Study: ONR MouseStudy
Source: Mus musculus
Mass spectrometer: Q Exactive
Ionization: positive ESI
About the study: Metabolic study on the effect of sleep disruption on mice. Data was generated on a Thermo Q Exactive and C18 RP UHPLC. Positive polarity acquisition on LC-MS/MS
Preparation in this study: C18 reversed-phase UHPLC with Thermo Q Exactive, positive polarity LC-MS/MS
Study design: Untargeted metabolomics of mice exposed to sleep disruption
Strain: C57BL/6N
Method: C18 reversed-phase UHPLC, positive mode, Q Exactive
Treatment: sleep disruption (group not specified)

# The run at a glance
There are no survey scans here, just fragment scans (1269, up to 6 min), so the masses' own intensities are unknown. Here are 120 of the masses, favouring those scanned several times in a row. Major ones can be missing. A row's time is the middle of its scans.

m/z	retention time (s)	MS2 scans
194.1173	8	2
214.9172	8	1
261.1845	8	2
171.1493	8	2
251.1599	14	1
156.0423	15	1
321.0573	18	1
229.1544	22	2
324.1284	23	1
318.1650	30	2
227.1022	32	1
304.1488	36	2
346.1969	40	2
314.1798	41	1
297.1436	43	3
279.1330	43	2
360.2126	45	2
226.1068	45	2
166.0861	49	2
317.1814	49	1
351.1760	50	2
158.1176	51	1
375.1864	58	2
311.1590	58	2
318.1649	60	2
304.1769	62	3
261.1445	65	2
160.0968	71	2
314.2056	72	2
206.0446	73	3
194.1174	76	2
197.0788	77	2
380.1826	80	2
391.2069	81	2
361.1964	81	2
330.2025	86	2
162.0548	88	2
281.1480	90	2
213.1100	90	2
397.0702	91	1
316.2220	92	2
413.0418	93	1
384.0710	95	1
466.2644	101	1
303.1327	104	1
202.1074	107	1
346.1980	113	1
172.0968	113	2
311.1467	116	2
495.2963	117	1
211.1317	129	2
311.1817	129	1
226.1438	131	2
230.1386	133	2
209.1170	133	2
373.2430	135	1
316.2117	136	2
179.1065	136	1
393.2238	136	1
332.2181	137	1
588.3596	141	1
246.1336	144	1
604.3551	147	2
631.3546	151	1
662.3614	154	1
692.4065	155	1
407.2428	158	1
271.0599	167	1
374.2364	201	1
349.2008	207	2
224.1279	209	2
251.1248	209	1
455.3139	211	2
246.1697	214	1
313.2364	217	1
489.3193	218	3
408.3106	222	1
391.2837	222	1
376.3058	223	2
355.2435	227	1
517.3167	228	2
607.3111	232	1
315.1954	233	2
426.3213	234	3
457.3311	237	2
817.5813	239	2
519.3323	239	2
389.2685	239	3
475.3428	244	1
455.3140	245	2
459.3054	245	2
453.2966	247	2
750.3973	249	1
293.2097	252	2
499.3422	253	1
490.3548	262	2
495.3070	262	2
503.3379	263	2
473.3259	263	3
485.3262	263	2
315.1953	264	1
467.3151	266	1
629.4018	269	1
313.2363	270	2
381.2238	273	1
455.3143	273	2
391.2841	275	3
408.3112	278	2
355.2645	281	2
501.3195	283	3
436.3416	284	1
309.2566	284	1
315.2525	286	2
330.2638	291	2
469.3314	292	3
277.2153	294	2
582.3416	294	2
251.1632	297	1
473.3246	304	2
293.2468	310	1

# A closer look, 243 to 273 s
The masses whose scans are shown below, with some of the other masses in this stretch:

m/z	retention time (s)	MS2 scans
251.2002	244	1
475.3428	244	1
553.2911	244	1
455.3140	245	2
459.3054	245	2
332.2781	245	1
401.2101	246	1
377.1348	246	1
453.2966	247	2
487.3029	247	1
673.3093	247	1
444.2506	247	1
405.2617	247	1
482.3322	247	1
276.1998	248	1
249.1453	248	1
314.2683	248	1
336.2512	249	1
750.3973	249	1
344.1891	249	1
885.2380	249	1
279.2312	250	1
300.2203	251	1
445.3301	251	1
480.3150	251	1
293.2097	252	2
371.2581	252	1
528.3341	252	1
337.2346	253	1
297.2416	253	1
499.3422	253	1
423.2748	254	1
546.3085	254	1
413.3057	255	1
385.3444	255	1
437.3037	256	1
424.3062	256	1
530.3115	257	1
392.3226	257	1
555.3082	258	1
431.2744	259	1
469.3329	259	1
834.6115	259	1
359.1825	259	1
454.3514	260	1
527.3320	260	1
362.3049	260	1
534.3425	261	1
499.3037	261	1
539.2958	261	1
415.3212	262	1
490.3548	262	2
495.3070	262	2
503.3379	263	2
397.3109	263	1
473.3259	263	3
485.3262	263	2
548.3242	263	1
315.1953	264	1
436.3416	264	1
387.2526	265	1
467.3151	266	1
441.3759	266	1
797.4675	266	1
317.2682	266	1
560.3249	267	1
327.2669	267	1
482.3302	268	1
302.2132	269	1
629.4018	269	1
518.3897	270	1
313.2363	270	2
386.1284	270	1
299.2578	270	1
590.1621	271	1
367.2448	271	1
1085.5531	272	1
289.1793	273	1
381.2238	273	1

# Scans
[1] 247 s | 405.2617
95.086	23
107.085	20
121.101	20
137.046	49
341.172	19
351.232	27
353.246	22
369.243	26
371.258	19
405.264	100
The ion is C24H37O5+.
Peaks:
- 405.264 = C24H37O5+ (precursor)
- 369.243 = C24H33O3+ loss of 2 H2O
- 351.232 = C24H31O2+ loss of 3 H2O
- 121.101 = C9H13+
- 107.085 = C8H11+
- 95.086 = C7H11+

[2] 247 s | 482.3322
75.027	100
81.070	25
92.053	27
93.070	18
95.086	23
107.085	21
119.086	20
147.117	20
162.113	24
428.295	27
Likely CSCCNC(=O)CCC(C)C1CCC2C3C(O)CC4CC(O)CCC4(C)C3CC(O)C12C (C27H47NO4S, [M+H]+). Likely class: Steroids and steroid derivatives.
Peaks:
- 162.113 = C7H16NO3+
- 147.117 = C11H15+
- 119.086 = C9H11+
- 107.085 = C8H11+
- 95.086 = C7H11+
- 93.070 = C7H9+
- 92.053 = C3H10NS+
- 81.070 = C6H9+
- 75.027 = C3H7S+
Structure candidates for C27H47NO4S [M+H]+, most likely first:
- CSCCNC(=O)CCC(C)C1CCC2C3C(O)CC4CC(O)CCC4(C)C3CC(O)C12C: 0.70
- CSCCNC(=O)CCC(C)C1CCC2C3C(O)C(O)C4CC(O)CCC4(C)C3CCC12C: 0.08
- CSCCNC1CCC2(C)C(C1)CC(O)C1C2CC(O)C2(C)C(C(C)CCC(=O)O)CCC12: 0.03
- something else: 0.19

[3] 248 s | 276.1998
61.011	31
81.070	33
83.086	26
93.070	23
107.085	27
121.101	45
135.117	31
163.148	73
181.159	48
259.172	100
Tentative composition C14H30NO2S+. This scan alone may not settle the call.
Peaks:
- 259.172 = C14H27O2S+ loss of NH3
- 181.159 = C12H21O+
- 163.148 = C12H19+
- 135.117 = C10H15+
- 121.101 = C9H13+
- 107.085 = C8H11+
- 93.070 = C7H9+
- 83.086 = C6H11+
- 81.070 = C6H9+
- 61.011 = C2H5S+

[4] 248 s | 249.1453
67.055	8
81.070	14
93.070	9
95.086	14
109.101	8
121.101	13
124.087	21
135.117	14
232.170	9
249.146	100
Ion C13H22NaO3+, likely [M+Na]+ of C13H22O3; structure open. This ion alone may not settle the call.
Peaks:
- 249.146 = C13H22NaO3+ (precursor)
- 135.117 = C10H15+
- 121.101 = C9H13+
- 109.101 = C8H13+
- 95.086 = C7H11+
- 93.070 = C7H9+
- 81.070 = C6H9+
- 67.055 = C5H7+

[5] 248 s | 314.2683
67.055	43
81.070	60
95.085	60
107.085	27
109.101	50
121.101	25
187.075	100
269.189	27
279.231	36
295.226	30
The ion is C18H36NO3+.
Peaks:
- 279.231 = C18H31O2+ loss of H2O + NH3
- 121.101 = C9H13+
- 109.101 = C8H13+
- 107.085 = C8H11+
- 95.085 = C7H11+
- 81.070 = C6H9+
- 67.055 = C5H7+

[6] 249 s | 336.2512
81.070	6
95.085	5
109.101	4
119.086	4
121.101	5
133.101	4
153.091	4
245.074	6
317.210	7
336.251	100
By mass alone: 133.101 C10H13+, 121.101 C9H13+, 119.086 C9H11+, 109.101 C8H13+, 95.085 C7H11+, 81.070 C6H9+.

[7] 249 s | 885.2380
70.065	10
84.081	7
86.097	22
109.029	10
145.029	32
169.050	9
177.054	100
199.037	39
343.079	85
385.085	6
By mass alone: 109.029 C6H5O2+, 86.097 C5H12N+, 84.081 C5H10N+, 70.065 C4H8N+. Possible markers: 86.097 (leucine or isoleucine immonium).

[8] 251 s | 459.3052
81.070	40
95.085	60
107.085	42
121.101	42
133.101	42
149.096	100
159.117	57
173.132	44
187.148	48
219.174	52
Formula candidates: C23H43N2O7+, score 0.53. Top candidate: [M+H]+ of C23H42N2O7. Assuming C23H43N2O7+: assigned ions: 219.174 C15H23O+, 187.148 C14H19+, 173.132 C13H17+, 159.117 C12H15+, 149.096 C10H13O+, 133.101 C10H13+, 121.101 C9H13+, 107.085 C8H11+, 95.085 C7H11+, 81.070 C6H9+. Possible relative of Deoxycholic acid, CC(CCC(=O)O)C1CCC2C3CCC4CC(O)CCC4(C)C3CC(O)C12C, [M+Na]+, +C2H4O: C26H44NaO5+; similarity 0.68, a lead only.

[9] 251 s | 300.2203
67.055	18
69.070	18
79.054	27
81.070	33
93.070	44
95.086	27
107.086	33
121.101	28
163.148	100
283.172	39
By mass alone: 163.148 C12H19+, 121.101 C9H13+, 107.086 C8H11+, 95.086 C7H11+, 93.070 C7H9+, 81.070 C6H9+, 79.054 C6H7+, 69.070 C5H9+, 67.055 C5H7+.

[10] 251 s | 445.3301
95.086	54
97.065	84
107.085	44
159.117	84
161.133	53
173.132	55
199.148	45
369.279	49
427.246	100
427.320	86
Ion C28H45O4+, likely [M+H]+ of C28H44O4; structure open.
Peaks:
- 427.320 = C28H43O3+ loss of H2O
- 369.279 = C25H37O2+ loss of C3H8O2
- 199.148 = C15H19+
- 173.132 = C13H17+
- 161.133 = C12H17+
- 159.117 = C12H15+
- 107.085 = C8H11+
- 97.065 = C6H9O+
- 95.086 = C7H11+

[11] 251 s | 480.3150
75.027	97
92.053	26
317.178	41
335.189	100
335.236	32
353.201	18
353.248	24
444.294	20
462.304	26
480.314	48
Ion C27H46NO4S+, likely [M+H]+ of C27H45NO4S; structure open. Likely class: Steroids and steroid derivatives.
Peaks:
- 480.314 = C27H46NO4S+ (precursor)
- 462.304 = C27H44NO3S+ loss of H2O
- 444.294 = C27H42NO2S+ loss of 2 H2O
- 353.248 = C24H33O2+
- 353.201 = C19H31NO3S+•
- 335.236 = C24H31O+
- 317.178 = C16H29O4S+
- 92.053 = C3H10NS+
- 75.027 = C3H7S+
Structure candidates for C27H45NO4S [M+H]+, most likely first:
- CSCCNC(=O)CCC(C)C1CCC2C3C(O)CC4CC(O)CCC4(C)C3CC(=O)C12C (in silico): 0.22
- something else: 0.78

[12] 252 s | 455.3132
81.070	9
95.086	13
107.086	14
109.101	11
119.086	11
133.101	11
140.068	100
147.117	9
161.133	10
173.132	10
The ion is C29H43O4+. Some main peaks are unassigned, so the spectrum may be mixed.

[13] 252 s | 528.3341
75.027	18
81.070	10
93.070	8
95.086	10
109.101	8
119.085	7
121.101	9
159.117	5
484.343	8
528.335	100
Tentative composition C28H50NO6S+.
Peaks:
- 528.335 = C28H50NO6S+ (precursor)
- 484.343 = C27H50NO4S+ loss of CO2
- 159.117 = C12H15+
- 121.101 = C9H13+
- 119.085 = C9H11+
- 109.101 = C8H13+
- 95.086 = C7H11+
- 93.070 = C7H9+
- 81.070 = C6H9+
- 75.027 = C3H7S+
Structure candidates for C28H49NO6S [M+H]+, most likely first:
- Tauro-Obeticholic acid, CCC1C(O)C2C3CCC(C(C)CCC(=O)NCCS(=O)(=O)O)C3(C)CCC2C2(C)CCC(O)CC12: 0.10
- CCC1C(O)C2C3CCC(C(C)CCNS(=O)(=O)CCC(=O)O)C3(C)CCC2C2(C)CCC(O)CC12: 0.05
- something else: 0.85

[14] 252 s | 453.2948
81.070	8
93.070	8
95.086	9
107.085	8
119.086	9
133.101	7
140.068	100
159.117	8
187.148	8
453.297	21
By mass alone: 159.117 C12H15+, 133.101 C10H13+, 119.086 C9H11+, 107.085 C8H11+, 95.086 C7H11+, 93.070 C7H9+, 81.070 C6H9+.

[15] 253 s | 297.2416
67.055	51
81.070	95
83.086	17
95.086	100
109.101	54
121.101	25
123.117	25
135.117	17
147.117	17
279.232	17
Tentatively the lipid FA 18:1;O2 (C18H34O4, [M+H-H2O]+).
Peaks:
- 279.232 = C18H31O2+ loss of H2O
- 147.117 = C11H15+
- 135.117 = C10H15+
- 123.117 = C9H15+
- 121.101 = C9H13+
- 109.101 = C8H13+
- 95.086 = C7H11+
- 83.086 = C6H11+
- 81.070 = C6H9+
- 67.055 = C5H7+

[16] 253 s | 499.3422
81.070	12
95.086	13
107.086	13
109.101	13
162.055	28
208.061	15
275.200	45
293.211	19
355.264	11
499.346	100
By mass alone: 109.101 C8H13+, 107.086 C8H11+, 95.086 C7H11+, 81.070 C6H9+.

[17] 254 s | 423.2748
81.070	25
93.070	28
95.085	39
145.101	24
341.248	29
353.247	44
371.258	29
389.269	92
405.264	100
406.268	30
Losses from the precursor: H2O to 405.264. By mass alone: 145.101 C11H13+, 95.085 C7H11+, 93.070 C7H9+, 81.070 C6H9+. Formula candidates: C25H35N4O2+, score 0.39.

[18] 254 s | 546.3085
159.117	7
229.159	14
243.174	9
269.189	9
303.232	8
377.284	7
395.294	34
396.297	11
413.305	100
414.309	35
Tentative composition C27H48NO8S+.

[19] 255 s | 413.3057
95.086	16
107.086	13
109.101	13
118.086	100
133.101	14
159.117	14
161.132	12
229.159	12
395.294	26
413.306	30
The ion is C27H41O3+. Likely class: Steroids and steroid derivatives.
Peaks:
- 413.306 = C27H41O3+ (precursor)
- 395.294 = C27H39O2+ loss of H2O
- 229.159 = C16H21O+
- 161.132 = C12H17+
- 159.117 = C12H15+
- 133.101 = C10H13+
- 109.101 = C8H13+
- 107.086 = C8H11+
- 95.086 = C7H11+
Structure candidates for C27H40O3 [M+H]+, most likely first:
- Calcipotriol, C=C1C(=CC=C2CCCC3(C)C2CCC3C(C)C=CC(O)C2CC2)CC(O)CC1O: 0.10
- something else: 0.90

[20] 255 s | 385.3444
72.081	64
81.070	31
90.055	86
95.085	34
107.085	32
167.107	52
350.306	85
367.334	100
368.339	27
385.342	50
Ion C22H45N2O3+, likely [M+H]+ of C22H44N2O3; structure open.
Peaks:
- 385.342 = C22H45N2O3+ (precursor)
- 367.334 = C22H43N2O2+ loss of H2O
- 350.306 = C22H40NO2+ loss of H2O + NH3
- 167.107 = C10H15O2+
- 107.085 = C8H11+
- 95.085 = C7H11+
- 90.055 = C3H8NO2+
- 81.070 = C6H9+
- 72.081 = C4H10N+

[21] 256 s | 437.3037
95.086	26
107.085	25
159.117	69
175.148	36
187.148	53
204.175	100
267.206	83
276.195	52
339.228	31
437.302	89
By mass alone: 159.117 C12H15+, 107.085 C8H11+, 95.086 C7H11+.

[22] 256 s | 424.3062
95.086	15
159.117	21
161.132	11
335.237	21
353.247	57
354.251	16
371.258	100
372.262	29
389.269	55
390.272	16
[M+NH4]+ of C24H38O5; probably 3-alpha-7-beta-12-keto, CC(CCC(=O)O)C1CCC2C3C(O)CC4CC(O)CCC4(C)C3CC(=O)C12C or a near isomer. Likely class: Steroids and steroid derivatives.
Peaks:
- 389.269 = C24H37O4+ loss of H2O + NH3
- 371.258 = C24H35O3+ loss of 2 H2O + NH3
- 353.247 = C24H33O2+
- 335.237 = C24H31O+
- 161.132 = C12H17+
- 159.117 = C12H15+
- 95.086 = C7H11+
Structure candidates for C24H38O5 [M+NH4]+, most likely first:
- 3-alpha-7-beta-12-keto, CC(CCC(=O)O)C1CCC2C3C(O)CC4CC(O)CCC4(C)C3CC(=O)C12C: 0.45
- CC(CCC(=O)O)C1CCC2C3C(=O)C(O)C4CC(O)CCC4(C)C3CCC12C: 0.05
- 3alpha,12beta-Dihydroxy-11-oxo-5beta-cholan-24-oic Acid, CC(CCC(=O)O)C1CCC2C3CCC4CC(O)CCC4(C)C3C(=O)C(O)C12C: 0.04
- CC(CCC(=O)O)C1CCC2C3OC(=O)CC4CC(O)CCC4(C)C3CCC12C: 0.03
- CC(CCC(=O)O)C1CC(=O)C2C3CCC4CC(O)CCC4(C)C3CC(O)C12C: 0.03
- something else: 0.40

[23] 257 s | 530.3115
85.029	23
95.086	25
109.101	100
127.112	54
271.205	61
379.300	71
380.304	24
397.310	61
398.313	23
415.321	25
Formula candidates: C30H44NO7+, score 0.55. Assuming C30H44NO7+: assigned ions: 415.321 C27H43O3+, 397.310 C27H41O2+, 379.300 C27H39O+, 271.205 C19H27O+, 127.112 C8H15O+, 109.101 C8H13+, 95.086 C7H11+, 85.029 C4H5O2+.

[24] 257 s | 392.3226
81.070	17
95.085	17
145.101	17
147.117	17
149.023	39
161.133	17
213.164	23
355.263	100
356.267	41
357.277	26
By mass alone: 161.133 C12H17+, 147.117 C11H15+, 145.101 C11H13+, 95.085 C7H11+, 81.070 C6H9+.

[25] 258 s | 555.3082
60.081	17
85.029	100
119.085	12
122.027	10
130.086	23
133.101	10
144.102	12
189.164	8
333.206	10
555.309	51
By mass alone: 133.101 C10H13+, 119.085 C9H11+, 85.029 C4H5O2+, 60.081 C3H10N+. Possible markers: 85.029 (the acylcarnitine marker). Formula candidates: C28H47N2O7S+, score 0.11.

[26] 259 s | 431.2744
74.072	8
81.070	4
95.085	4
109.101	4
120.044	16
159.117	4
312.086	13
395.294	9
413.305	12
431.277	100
The ion is C24H40NaO5+. This scan alone may not settle the call.

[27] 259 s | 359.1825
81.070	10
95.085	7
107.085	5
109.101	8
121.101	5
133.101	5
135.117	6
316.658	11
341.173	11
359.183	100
Ion C19H28NaO5+, likely [M+Na]+ of C19H28O5; structure open.
Peaks:
- 359.183 = C19H28NaO5+ (precursor)
- 341.173 = C19H26NaO4+ loss of H2O
- 135.117 = C10H15+
- 133.101 = C10H13+
- 121.101 = C9H13+
- 109.101 = C8H13+
- 107.085 = C8H11+
- 95.085 = C7H11+
- 81.070 = C6H9+

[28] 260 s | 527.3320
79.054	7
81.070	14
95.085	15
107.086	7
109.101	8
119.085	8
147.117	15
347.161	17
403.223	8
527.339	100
By mass alone: 147.117 C11H15+, 119.085 C9H11+, 109.101 C8H13+, 107.086 C8H11+, 95.085 C7H11+, 81.070 C6H9+, 79.054 C6H7+.

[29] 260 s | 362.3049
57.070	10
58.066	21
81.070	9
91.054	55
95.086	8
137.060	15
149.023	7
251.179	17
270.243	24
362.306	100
[M]+ of C23H40NO2; probably C[N+](C)(CCCCCCCCCCCCCC(=O)O)Cc1ccccc1 or a near isomer. Likely class: Benzene and substituted derivatives.
Peaks:
- 362.306 = C23H40NO2+ (precursor)
- 270.243 = C16H32NO2+ loss of C7H8
- 137.060 = C8H9O2+
- 95.086 = C7H11+
- 91.054 = C7H7+
- 81.070 = C6H9+
- 58.066 = C3H8N+
- 57.070 = C4H9+

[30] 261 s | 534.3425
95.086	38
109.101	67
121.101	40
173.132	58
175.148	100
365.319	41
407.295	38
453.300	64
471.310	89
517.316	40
Ion C30H48NO7+, likely [M+NH4]+ of C30H44O7; structure open.
Peaks:
- 517.316 = C30H45O7+ loss of NH3
- 471.310 = C29H43O5+ loss of CH5NO2
- 453.300 = C29H41O4+
- 407.295 = C28H39O2+
- 365.319 = C27H41+
- 175.148 = C13H19+
- 173.132 = C13H17+
- 121.101 = C9H13+
- 109.101 = C8H13+
- 95.086 = C7H11+

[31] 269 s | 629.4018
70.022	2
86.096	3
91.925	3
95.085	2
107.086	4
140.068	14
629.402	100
By mass alone: 107.086 C8H11+, 95.085 C7H11+, 86.096 C5H12N+. Possible markers: 86.096 (leucine or isoleucine immonium).

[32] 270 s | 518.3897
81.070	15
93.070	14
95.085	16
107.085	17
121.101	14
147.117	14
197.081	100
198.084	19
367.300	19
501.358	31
By mass alone: 147.117 C11H15+, 121.101 C9H13+, 107.085 C8H11+, 95.085 C7H11+, 93.070 C7H9+, 81.070 C6H9+.

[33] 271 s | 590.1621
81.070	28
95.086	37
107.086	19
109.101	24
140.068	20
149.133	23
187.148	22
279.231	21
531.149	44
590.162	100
By mass alone: 149.133 C11H17+, 109.101 C8H13+, 107.086 C8H11+, 95.086 C7H11+, 81.070 C6H9+. Formula candidates: C29H29NNaO11+, score 0.09.

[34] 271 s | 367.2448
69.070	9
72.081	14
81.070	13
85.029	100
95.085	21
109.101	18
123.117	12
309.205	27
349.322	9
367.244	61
Ion C19H36NaO5+, likely [M+Na]+ of C19H36O5; structure open.
Peaks:
- 367.244 = C19H36NaO5+ (precursor)
- 123.117 = C9H15+
- 109.101 = C8H13+
- 95.085 = C7H11+
- 85.029 = C4H5O2+
- 81.070 = C6H9+
- 69.070 = C5H9+
Structure candidates for C19H36O5 [M+Na]+, most likely first:
- bempedoic acid, CC(C)(CCCCCC(O)CCCCCC(C)(C)C(=O)O)C(=O)O: 0.27
- something else: 0.73

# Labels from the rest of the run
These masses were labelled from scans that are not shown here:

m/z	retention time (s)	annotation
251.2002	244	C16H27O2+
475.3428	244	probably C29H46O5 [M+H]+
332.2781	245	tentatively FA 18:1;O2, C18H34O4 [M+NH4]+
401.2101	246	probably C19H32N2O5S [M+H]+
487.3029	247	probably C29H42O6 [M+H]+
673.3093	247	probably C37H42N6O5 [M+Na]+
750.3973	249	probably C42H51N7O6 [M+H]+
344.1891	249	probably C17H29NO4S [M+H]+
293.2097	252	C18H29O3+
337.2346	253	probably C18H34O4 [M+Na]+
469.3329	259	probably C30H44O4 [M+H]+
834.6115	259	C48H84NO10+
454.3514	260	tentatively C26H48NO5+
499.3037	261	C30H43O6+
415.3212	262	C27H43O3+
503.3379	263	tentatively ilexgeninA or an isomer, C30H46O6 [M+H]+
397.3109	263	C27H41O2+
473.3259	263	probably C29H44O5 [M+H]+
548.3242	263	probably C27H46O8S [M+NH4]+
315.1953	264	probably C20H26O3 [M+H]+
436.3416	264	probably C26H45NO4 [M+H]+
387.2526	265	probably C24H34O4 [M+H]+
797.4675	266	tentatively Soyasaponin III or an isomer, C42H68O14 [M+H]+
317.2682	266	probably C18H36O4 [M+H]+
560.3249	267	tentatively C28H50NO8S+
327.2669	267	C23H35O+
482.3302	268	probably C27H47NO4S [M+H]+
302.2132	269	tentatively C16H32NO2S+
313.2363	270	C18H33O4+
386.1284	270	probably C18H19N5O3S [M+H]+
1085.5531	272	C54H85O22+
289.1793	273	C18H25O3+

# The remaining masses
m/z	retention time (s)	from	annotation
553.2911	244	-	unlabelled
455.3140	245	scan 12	probably C29H43O4+ (the spectrum may be mixed)
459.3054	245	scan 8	unlabelled
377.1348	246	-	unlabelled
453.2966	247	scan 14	unlabelled
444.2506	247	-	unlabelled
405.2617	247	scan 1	C24H37O5+
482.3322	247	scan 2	likely CSCCNC(=O)CCC(C)C1CCC2C3C(O)CC4CC(O)CCC4(C)C3CC(O)C12C, C27H47NO4S [M+H]+
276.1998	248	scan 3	tentatively C14H30NO2S+
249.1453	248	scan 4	probably C13H22O3 [M+Na]+
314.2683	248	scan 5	C18H36NO3+
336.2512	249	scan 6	unlabelled
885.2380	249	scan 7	unlabelled
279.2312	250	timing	probably [M+H-2H2O]+ of the molecule that gives 332.2781 (tentatively FA 18:1;O2)
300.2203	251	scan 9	unlabelled
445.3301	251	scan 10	probably C28H44O4 [M+H]+
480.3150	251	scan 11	probably C27H45NO4S [M+H]+
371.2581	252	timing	probably [M+H-2H2O]+ of the molecule that gives 424.3062 (likely 3-alpha-7-beta-12-keto or an isomer)
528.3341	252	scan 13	tentatively C28H50NO6S+
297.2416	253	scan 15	tentatively FA 18:1;O2, C18H34O4 [M+H-H2O]+
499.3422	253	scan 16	unlabelled
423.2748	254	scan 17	unlabelled
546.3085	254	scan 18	tentatively C27H48NO8S+
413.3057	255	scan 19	C27H41O3+
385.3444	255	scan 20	probably C22H44N2O3 [M+H]+
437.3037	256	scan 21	unlabelled
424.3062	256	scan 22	likely 3-alpha-7-beta-12-keto or an isomer, C24H38O5 [M+NH4]+
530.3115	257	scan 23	unlabelled
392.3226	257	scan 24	unlabelled
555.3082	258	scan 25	unlabelled
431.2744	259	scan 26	probably C24H40NaO5+
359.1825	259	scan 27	probably C19H28O5 [M+Na]+
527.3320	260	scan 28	unlabelled
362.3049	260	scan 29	likely C[N+](C)(CCCCCCCCCCCCCC(=O)O)Cc1ccccc1 or an isomer, C23H40NO2 [M]+
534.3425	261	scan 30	probably C30H44O7 [M+NH4]+
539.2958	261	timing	probably [M+Na]+ of the molecule that gives 534.3425 (C30H44O7)
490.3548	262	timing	probably [M+NH4]+ of the molecule that gives 473.3259 (C29H44O5)
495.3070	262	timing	probably [M+Na]+ of the molecule that gives 473.3259 (C29H44O5)
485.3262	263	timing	probably [M+H-H2O]+ of the molecule that gives 503.3379 (tentatively ilexgeninA or an isomer)
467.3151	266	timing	probably [M+H-2H2O]+ of the molecule that gives 503.3379 (tentatively ilexgeninA or an isomer)
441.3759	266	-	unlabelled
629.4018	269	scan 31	unlabelled
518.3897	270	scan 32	unlabelled
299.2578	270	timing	probably [M+H-H2O]+ of the molecule that gives 317.2682 (C18H36O4)
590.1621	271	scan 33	unlabelled
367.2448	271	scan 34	probably C19H36O5 [M+Na]+
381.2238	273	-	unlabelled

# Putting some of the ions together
- At 245 s, 2 masses probably come from one molecule, tentatively FA 18:1;O2 (C18H34O4): 332.2781 [M+NH4]+ and 279.2312 [M+H-2H2O]+.
- At 256 s, 2 masses probably come from one molecule, likely 3-alpha-7-beta-12-keto or an isomer (C24H38O5): 424.3062 [M+NH4]+ and 371.2581 [M+H-2H2O]+.
- At 261 s, 2 masses probably come from one molecule, C30H44O7: 534.3425 [M+NH4]+ and 539.2958 [M+Na]+.
- At 263 s, 3 masses probably come from one molecule, tentatively ilexgeninA or an isomer (C30H46O6): 503.3379 [M+H]+, 485.3262 [M+H-H2O]+ and 467.3151 [M+H-2H2O]+.
- At 263 s, 3 masses probably come from one molecule, C29H44O5: 473.3259 [M+H]+, 495.3070 [M+Na]+ and 490.3548 [M+NH4]+.
- At 266 s, 2 masses probably come from one molecule, C18H36O4: 317.2682 [M+H]+ and 299.2578 [M+H-H2O]+.